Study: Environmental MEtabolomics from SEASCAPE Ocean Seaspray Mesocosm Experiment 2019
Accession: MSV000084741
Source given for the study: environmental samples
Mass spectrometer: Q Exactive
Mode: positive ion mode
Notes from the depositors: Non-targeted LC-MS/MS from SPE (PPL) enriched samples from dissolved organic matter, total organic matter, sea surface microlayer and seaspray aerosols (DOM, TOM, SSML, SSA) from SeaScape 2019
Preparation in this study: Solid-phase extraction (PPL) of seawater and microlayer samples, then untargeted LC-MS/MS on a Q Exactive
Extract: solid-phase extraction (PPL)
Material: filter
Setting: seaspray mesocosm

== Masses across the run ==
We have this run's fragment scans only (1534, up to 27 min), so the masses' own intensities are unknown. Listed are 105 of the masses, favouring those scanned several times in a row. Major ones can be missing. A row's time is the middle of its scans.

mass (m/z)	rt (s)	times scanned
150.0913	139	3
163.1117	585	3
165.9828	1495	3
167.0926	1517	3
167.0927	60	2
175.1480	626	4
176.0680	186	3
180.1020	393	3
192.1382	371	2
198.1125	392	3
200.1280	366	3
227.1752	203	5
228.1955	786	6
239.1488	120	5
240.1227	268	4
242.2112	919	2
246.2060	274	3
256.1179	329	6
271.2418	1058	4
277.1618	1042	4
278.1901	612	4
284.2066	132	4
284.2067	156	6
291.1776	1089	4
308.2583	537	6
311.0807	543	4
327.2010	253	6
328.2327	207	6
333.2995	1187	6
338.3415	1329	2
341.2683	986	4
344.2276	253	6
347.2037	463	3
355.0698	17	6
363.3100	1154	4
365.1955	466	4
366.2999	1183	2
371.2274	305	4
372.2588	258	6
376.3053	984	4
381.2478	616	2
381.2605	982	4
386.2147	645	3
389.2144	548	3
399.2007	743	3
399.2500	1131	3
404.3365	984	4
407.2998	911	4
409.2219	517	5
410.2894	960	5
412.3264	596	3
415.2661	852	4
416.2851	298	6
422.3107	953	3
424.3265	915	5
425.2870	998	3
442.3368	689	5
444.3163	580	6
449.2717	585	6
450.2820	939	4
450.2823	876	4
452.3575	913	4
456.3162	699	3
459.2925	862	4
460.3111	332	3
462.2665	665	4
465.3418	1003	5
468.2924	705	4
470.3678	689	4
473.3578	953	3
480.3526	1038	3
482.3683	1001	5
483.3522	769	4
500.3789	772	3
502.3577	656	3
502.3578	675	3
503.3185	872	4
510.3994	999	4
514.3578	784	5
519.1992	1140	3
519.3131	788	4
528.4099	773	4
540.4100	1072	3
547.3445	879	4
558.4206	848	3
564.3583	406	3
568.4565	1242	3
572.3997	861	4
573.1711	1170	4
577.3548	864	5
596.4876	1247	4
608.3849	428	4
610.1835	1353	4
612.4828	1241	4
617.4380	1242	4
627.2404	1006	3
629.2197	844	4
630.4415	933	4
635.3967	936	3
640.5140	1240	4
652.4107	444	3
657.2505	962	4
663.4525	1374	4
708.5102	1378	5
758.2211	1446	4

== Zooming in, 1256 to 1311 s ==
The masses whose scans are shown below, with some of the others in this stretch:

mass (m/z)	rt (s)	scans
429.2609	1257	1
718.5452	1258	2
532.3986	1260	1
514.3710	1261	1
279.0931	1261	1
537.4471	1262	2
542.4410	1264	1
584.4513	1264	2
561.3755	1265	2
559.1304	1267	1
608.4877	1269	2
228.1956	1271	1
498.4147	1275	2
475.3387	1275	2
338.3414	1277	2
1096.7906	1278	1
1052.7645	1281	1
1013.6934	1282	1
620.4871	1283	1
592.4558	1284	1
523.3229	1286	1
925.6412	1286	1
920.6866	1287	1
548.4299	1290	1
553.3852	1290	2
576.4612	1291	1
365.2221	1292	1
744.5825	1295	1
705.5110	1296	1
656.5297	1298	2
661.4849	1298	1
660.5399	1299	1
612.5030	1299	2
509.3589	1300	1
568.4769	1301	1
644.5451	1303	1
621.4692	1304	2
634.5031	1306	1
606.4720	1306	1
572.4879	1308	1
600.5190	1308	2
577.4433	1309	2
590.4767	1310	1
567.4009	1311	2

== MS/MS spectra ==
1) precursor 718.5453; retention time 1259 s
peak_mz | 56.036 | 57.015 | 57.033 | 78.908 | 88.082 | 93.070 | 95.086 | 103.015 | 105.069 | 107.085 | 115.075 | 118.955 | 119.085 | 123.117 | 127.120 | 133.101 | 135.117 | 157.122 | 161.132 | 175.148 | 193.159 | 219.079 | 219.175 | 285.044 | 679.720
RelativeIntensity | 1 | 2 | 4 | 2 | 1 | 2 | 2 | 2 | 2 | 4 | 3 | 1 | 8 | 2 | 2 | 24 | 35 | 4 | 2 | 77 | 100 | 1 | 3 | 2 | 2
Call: Ranked ion formulas (unconfirmed): C39H76NO10+, score 0.85. Under C39H76NO10+: assigned product ions: 193.159 C13H21O+, 175.148 C13H19+, 135.117 C10H15+, 133.101 C10H13+, 119.085 C9H11+.

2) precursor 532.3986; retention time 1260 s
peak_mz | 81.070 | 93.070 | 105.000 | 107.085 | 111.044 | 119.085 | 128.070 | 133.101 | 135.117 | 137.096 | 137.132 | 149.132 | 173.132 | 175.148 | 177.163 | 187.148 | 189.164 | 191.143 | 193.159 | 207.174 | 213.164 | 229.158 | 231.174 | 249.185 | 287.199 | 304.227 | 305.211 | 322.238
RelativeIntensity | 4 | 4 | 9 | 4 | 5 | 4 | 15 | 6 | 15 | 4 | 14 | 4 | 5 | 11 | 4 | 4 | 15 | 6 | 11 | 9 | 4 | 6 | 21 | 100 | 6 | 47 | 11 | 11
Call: Ion formula probably C32H54NO5+.
Fragment ions:
322.238: C19H32NO3+
305.211: C19H29O3+
304.227: C19H30NO2+
249.185: C16H25O2+
231.174: C16H23O+
229.158: C16H21O+
207.174: C14H23O+
193.159: C13H21O+
191.143: C13H19O+
189.164: C14H21+
187.148: C14H19+
177.163: C13H21+
175.148: C13H19+
173.132: C13H17+
137.132: C10H17+
137.096: C9H13O+
135.117: C10H15+
133.101: C10H13+
128.070: C6H10NO2+
119.085: C9H11+
111.044: C6H7O2+
107.085: C8H11+
93.070: C7H9+
81.070: C6H9+

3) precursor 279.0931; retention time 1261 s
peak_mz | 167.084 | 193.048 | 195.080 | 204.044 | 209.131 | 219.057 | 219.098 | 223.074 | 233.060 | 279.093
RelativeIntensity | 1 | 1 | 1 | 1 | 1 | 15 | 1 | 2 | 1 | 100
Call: Composition C18H16OP+; not identified further.

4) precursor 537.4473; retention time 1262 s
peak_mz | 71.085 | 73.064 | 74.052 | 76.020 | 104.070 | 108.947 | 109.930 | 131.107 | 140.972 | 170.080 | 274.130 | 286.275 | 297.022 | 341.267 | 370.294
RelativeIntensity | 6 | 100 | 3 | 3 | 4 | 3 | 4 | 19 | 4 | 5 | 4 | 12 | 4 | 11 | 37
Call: Fragments with one fitting formula: 131.107 C7H15O2+, 73.064 C4H9O+, 71.085 C5H11+.

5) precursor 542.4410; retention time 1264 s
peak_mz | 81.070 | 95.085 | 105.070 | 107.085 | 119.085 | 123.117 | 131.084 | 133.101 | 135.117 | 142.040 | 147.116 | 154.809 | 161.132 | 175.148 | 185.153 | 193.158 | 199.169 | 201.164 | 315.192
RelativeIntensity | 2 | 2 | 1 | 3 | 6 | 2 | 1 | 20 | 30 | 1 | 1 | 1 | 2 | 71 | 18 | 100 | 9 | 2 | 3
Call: Precursor ion composition C31H60NO6+; no structure assigned.
Fragment ions:
199.169: C12H23O2+
193.158: C13H21O+
185.153: C11H21O2+
175.148: C13H19+
135.117: C10H15+
133.101: C10H13+
119.085: C9H11+

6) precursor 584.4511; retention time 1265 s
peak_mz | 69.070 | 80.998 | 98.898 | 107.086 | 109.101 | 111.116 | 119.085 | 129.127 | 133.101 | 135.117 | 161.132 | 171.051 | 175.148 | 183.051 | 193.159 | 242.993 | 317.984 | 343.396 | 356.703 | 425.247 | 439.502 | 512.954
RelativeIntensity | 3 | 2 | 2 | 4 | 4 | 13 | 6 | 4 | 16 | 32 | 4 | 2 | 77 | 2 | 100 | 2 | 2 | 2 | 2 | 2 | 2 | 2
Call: Ranked ion formulas (unconfirmed): C33H62NO7+, score 0.84. Under C33H62NO7+: fragments: 193.159 C13H21O+, 175.148 C13H19+, 161.132 C12H17+, 135.117 C10H15+, 133.101 C10H13+, 119.085 C9H11+, 111.116 C8H15+, 109.101 C8H13+.

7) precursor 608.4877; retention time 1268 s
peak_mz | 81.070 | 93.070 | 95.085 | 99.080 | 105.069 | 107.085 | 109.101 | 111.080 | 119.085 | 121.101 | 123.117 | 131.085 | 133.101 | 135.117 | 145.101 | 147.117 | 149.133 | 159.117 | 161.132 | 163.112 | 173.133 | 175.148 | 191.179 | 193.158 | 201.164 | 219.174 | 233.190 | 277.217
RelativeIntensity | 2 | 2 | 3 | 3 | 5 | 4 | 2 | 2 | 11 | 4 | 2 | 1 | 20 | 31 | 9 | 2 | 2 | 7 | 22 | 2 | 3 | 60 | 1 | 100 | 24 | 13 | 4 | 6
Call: Formula C36H62O6 ([M+NH4]+), rings plus double bonds: 6. No structure assigned.
Fragment ions:
277.217: C18H29O2+
233.190: C16H25O+
219.174: C15H23O+
201.164: C15H21+
193.158: C13H21O+
175.148: C13H19+
161.132: C12H17+
159.117: C12H15+
145.101: C11H13+
135.117: C10H15+
133.101: C10H13+
119.085: C9H11+
105.069: C8H9+

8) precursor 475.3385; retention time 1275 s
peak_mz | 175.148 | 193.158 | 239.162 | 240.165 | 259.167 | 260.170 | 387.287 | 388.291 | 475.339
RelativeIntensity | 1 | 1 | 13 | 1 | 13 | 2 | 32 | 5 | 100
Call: Ion C27H48NaO5+, likely [M+Na]+ of C27H48O5; structure open.
Fragment ions:
475.339: C27H48NaO5+ precursor
387.287: C23H40NaO3+ (C4H8O2 lost)
259.167: C15H24NaO2+
239.162: C12H24NaO3+

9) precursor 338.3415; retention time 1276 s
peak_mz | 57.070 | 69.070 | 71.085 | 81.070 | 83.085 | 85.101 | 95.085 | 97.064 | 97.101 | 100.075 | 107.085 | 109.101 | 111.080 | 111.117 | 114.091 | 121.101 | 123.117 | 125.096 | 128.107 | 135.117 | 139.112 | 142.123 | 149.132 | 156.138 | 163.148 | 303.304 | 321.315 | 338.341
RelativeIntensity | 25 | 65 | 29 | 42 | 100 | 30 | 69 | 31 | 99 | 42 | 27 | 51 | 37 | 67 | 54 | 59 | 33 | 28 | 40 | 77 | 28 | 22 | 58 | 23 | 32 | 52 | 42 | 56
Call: Ion C22H44NO+, likely [M+H]+ of C22H43NO; structure open. Likely class: Fatty Acyls.
Fragment ions:
338.341: C22H44NO+ precursor
321.315: C22H41O+ (NH3 lost)
303.304: C22H39+ (H2O + NH3 lost)
163.148: C12H19+
156.138: C9H18NO+
149.132: C11H17+
142.123: C8H16NO+
139.112: C9H15O+
135.117: C10H15+
128.107: C7H14NO+
125.096: C8H13O+
123.117: C9H15+
121.101: C9H13+
114.091: C6H12NO+
111.117: C8H15+
111.080: C7H11O+
109.101: C8H13+
107.085: C8H11+
100.075: C5H10NO+
97.101: C7H13+
97.064: C6H9O+
95.085: C7H11+
85.101: C6H13+
83.085: C6H11+
81.070: C6H9+
71.085: C5H11+
69.070: C5H9+
57.070: C4H9+

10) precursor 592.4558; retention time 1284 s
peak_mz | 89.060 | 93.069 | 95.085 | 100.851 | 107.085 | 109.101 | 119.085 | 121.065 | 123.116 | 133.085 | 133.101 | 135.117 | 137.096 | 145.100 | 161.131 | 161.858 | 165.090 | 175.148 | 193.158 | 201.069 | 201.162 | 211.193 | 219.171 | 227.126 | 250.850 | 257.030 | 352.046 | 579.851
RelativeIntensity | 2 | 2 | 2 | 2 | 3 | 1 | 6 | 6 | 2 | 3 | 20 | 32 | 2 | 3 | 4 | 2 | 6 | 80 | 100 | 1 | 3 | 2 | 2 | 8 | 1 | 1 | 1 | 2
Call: Ranked ion formulas (unconfirmed): C35H62NO6+, score 0.80. Under C35H62NO6+: assigned product ions: 193.158 C13H21O+, 175.148 C13H19+, 165.090 C10H13O2+, 135.117 C10H15+, 133.101 C10H13+, 121.065 C8H9O+, 119.085 C9H11+.

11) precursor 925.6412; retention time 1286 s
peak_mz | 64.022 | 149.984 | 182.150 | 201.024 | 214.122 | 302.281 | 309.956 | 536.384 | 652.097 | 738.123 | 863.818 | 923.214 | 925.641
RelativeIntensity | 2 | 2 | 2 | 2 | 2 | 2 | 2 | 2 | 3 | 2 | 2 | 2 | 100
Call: Composition C46H94NaO16+; not identified further. This ion alone may not settle the call.

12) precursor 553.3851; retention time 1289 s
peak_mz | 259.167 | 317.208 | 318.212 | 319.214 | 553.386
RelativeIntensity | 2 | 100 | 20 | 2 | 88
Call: Composition C33H54NaO5+; not identified further. This ion alone may not settle the call.
Fragment ions:
553.386: C33H54NaO5+ precursor
317.208: C18H30NaO3+

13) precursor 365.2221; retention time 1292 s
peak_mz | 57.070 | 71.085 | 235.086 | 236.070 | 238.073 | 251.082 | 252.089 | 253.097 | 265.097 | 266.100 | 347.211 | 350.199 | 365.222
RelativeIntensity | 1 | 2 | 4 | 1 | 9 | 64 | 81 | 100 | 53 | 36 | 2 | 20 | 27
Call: Ion C23H29N2O2+, likely [M+H]+ of C23H28N2O2; structure open. Likely class: Anthracenes.
Structure candidates for C23H28N2O2 [M+H]+, most likely first:
1-(methylamino)-4-(octylamino)anthracene-9,10-dione, CCCCCCCCNc1ccc(NC)c2c1C(=O)c1ccccc1C2=O, p=47%
1-(2-ethylhexylamino)-4-(methylamino)anthracene-9,10-dione, CCCCC(CC)CNc1ccc(NC)c2c1C(=O)c1ccccc1C2=O, p=18%
none of these, p=35%
Fragment ions:
365.222: C23H29N2O2+ precursor
350.199: C22H26N2O2+•
265.097: C16H13N2O2+
253.097: C15H13N2O2+
252.089: C15H12N2O2+•
251.082: C15H11N2O2+

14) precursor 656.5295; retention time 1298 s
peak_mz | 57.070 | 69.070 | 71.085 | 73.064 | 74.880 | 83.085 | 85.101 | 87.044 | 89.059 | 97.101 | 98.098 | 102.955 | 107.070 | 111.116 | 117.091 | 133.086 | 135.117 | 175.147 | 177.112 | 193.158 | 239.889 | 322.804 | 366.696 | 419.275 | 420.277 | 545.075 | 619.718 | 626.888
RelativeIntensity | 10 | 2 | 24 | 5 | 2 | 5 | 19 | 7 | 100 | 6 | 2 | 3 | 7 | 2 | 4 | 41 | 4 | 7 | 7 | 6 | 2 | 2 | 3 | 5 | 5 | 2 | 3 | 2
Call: Tentatively CCCCCCCCCCCCCCCCOCCOCCOCCOCCOCCOCCOCCOCCOCCO or a related isomer (C34H70O10, [M+NH4]+). Likely class: Organooxygen compounds.
Fragment ions:
193.158: C13H21O+
175.147: C13H19+
117.091: C6H13O2+
107.070: C4H11O3+
97.101: C7H13+
87.044: C4H7O2+
85.101: C6H13+
83.085: C6H11+
73.064: C4H9O+
71.085: C5H11+
57.070: C4H9+

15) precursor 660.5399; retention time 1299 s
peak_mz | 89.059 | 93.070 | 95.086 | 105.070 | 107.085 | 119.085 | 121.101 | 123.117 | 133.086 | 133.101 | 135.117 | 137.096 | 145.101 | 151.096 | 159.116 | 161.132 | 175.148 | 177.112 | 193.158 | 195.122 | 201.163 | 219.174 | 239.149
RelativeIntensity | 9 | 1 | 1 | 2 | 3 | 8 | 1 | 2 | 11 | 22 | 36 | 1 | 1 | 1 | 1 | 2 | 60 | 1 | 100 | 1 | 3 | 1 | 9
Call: Level 4: C37H74NO8+.
Fragment ions:
239.149: C10H23O6+
193.158: C13H21O+
175.148: C13H19+
135.117: C10H15+
133.101: C10H13+
119.085: C9H11+

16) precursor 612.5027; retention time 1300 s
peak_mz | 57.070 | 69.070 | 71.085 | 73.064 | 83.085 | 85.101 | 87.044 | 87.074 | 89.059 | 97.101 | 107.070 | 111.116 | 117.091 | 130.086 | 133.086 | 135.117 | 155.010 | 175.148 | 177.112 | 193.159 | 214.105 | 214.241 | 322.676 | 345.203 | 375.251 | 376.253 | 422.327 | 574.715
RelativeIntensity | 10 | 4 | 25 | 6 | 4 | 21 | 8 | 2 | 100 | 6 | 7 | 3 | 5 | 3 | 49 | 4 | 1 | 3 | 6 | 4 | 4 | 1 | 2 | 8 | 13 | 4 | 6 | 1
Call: Tentatively CCCCCCCCCCCCCCCCOCCOCCOCCOCCOCCOCCOCCOCCO or a related isomer (C32H66O9, [M+NH4]+). Likely class: Organooxygen compounds.
Fragment ions:
117.091: C6H13O2+
107.070: C4H11O3+
97.101: C7H13+
87.044: C4H7O2+
85.101: C6H13+
83.085: C6H11+
73.064: C4H9O+
71.085: C5H11+
57.070: C4H9+

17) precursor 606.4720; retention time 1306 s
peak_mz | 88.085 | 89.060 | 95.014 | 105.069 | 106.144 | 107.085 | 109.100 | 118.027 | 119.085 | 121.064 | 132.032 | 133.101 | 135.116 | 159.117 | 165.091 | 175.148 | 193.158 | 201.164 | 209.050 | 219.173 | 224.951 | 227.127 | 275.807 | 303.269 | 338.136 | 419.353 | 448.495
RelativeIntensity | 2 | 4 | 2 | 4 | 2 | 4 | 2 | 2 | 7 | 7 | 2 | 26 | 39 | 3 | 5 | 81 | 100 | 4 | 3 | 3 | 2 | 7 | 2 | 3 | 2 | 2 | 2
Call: Ranked ion formulas (unconfirmed): C36H64NO6+, score 0.89. Under C36H64NO6+: assigned ions: 227.127 C12H19O4+, 193.158 C13H21O+, 175.148 C13H19+, 165.091 C10H13O2+, 135.116 C10H15+, 133.101 C10H13+, 121.064 C8H9O+, 119.085 C9H11+, 107.085 C8H11+.

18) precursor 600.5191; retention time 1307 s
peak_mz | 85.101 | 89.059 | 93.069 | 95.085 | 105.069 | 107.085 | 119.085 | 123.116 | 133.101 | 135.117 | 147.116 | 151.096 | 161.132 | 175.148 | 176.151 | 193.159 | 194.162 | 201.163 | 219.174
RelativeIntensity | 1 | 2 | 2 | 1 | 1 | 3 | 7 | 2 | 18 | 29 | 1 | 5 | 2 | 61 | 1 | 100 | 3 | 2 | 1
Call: Level 4: C35H66O6 | [M+NH4]+.
Fragment ions:
193.159: C13H21O+
175.148: C13H19+
151.096: C6H15O4+
135.117: C10H15+
133.101: C10H13+
119.085: C9H11+

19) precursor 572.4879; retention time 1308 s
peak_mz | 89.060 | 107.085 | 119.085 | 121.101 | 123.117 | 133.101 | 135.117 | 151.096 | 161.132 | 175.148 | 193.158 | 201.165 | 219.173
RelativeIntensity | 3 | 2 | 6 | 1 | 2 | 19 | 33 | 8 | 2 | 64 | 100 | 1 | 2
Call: Ion formula probably C33H66NO6+. This ion alone may not settle the call.
Fragment ions:
193.158: C13H21O+
175.148: C13H19+
151.096: C6H15O4+
135.117: C10H15+
133.101: C10H13+
119.085: C9H11+

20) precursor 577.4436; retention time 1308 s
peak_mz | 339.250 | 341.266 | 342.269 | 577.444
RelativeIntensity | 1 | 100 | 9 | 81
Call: Ion formula probably C33H62NaO6+.
Fragment ions:
577.444: C33H62NaO6+ precursor
341.266: C18H38NaO4+

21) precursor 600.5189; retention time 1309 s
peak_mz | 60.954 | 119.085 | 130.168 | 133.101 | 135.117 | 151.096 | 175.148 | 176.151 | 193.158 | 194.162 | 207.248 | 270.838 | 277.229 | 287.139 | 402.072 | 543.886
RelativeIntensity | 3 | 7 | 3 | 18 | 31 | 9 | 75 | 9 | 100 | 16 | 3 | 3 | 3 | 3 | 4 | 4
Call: Ranked ion formulas (unconfirmed): C35H70NO6+, score 0.84. If right, neutral C35H66O6, [M+NH4]+. Under C35H70NO6+: assigned product ions: 193.158 C13H21O+, 175.148 C13H19+, 151.096 C6H15O4+, 135.117 C10H15+, 133.101 C10H13+, 119.085 C9H11+.

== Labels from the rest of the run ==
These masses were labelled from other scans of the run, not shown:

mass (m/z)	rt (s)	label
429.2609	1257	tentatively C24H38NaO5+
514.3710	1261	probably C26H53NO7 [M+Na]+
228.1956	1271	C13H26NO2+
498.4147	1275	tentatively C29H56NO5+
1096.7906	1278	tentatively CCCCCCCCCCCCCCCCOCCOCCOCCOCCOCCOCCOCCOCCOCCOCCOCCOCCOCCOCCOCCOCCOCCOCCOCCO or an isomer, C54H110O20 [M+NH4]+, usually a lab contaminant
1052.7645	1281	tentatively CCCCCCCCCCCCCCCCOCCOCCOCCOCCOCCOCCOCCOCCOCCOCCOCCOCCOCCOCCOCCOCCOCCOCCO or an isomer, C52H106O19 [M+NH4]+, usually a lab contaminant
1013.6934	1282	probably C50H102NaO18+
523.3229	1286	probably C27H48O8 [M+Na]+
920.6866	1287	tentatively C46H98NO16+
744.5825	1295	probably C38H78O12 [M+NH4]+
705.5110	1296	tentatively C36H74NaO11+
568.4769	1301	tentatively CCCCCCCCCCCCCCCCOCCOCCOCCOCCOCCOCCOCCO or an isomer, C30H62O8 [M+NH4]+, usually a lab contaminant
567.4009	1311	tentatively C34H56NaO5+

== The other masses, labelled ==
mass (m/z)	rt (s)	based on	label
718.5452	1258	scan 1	unknown
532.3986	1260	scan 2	tentatively C32H54NO5+
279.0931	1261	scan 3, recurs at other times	probably C18H16OP+ (perhaps background, or a peak's tail)
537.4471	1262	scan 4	unknown
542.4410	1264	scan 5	C31H60NO6+
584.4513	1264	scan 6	unknown
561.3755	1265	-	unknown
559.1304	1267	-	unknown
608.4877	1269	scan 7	probably C36H62O6 [M+NH4]+
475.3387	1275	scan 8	probably C27H48O5 [M+Na]+
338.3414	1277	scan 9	probably C22H43NO [M+H]+
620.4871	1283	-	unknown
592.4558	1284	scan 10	unknown
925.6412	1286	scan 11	probably C46H94NaO16+
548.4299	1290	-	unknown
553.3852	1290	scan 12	probably C33H54NaO5+
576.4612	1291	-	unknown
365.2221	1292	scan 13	probably C23H28N2O2 [M+H]+
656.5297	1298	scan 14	tentatively CCCCCCCCCCCCCCCCOCCOCCOCCOCCOCCOCCOCCOCCOCCO or an isomer, C34H70O10 [M+NH4]+, usually a lab contaminant
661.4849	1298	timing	probably [M+Na]+ of the molecule that gives 656.5297 (tentatively CCCCCCCCCCCCCCCCOCCOCCOCCOCCOCCOCCOCCOCCOCCO or an isomer), usually a lab contaminant
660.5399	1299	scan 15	C37H74NO8+
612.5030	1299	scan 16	tentatively CCCCCCCCCCCCCCCCOCCOCCOCCOCCOCCOCCOCCOCCO or an isomer, C32H66O9 [M+NH4]+, usually a lab contaminant
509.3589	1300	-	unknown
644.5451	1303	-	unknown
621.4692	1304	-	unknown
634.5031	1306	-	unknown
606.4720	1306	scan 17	unknown
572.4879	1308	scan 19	tentatively C33H66NO6+
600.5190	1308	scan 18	probably C35H66O6 [M+NH4]+
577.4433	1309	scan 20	tentatively C33H62NaO6+
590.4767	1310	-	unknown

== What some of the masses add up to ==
- At 1298 s, 2 masses probably come from one molecule, tentatively CCCCCCCCCCCCCCCCOCCOCCOCCOCCOCCOCCOCCOCCOCCO or an isomer (C34H70O10), usually a lab contaminant: 656.5297 [M+NH4]+ and 661.4849 [M+Na]+.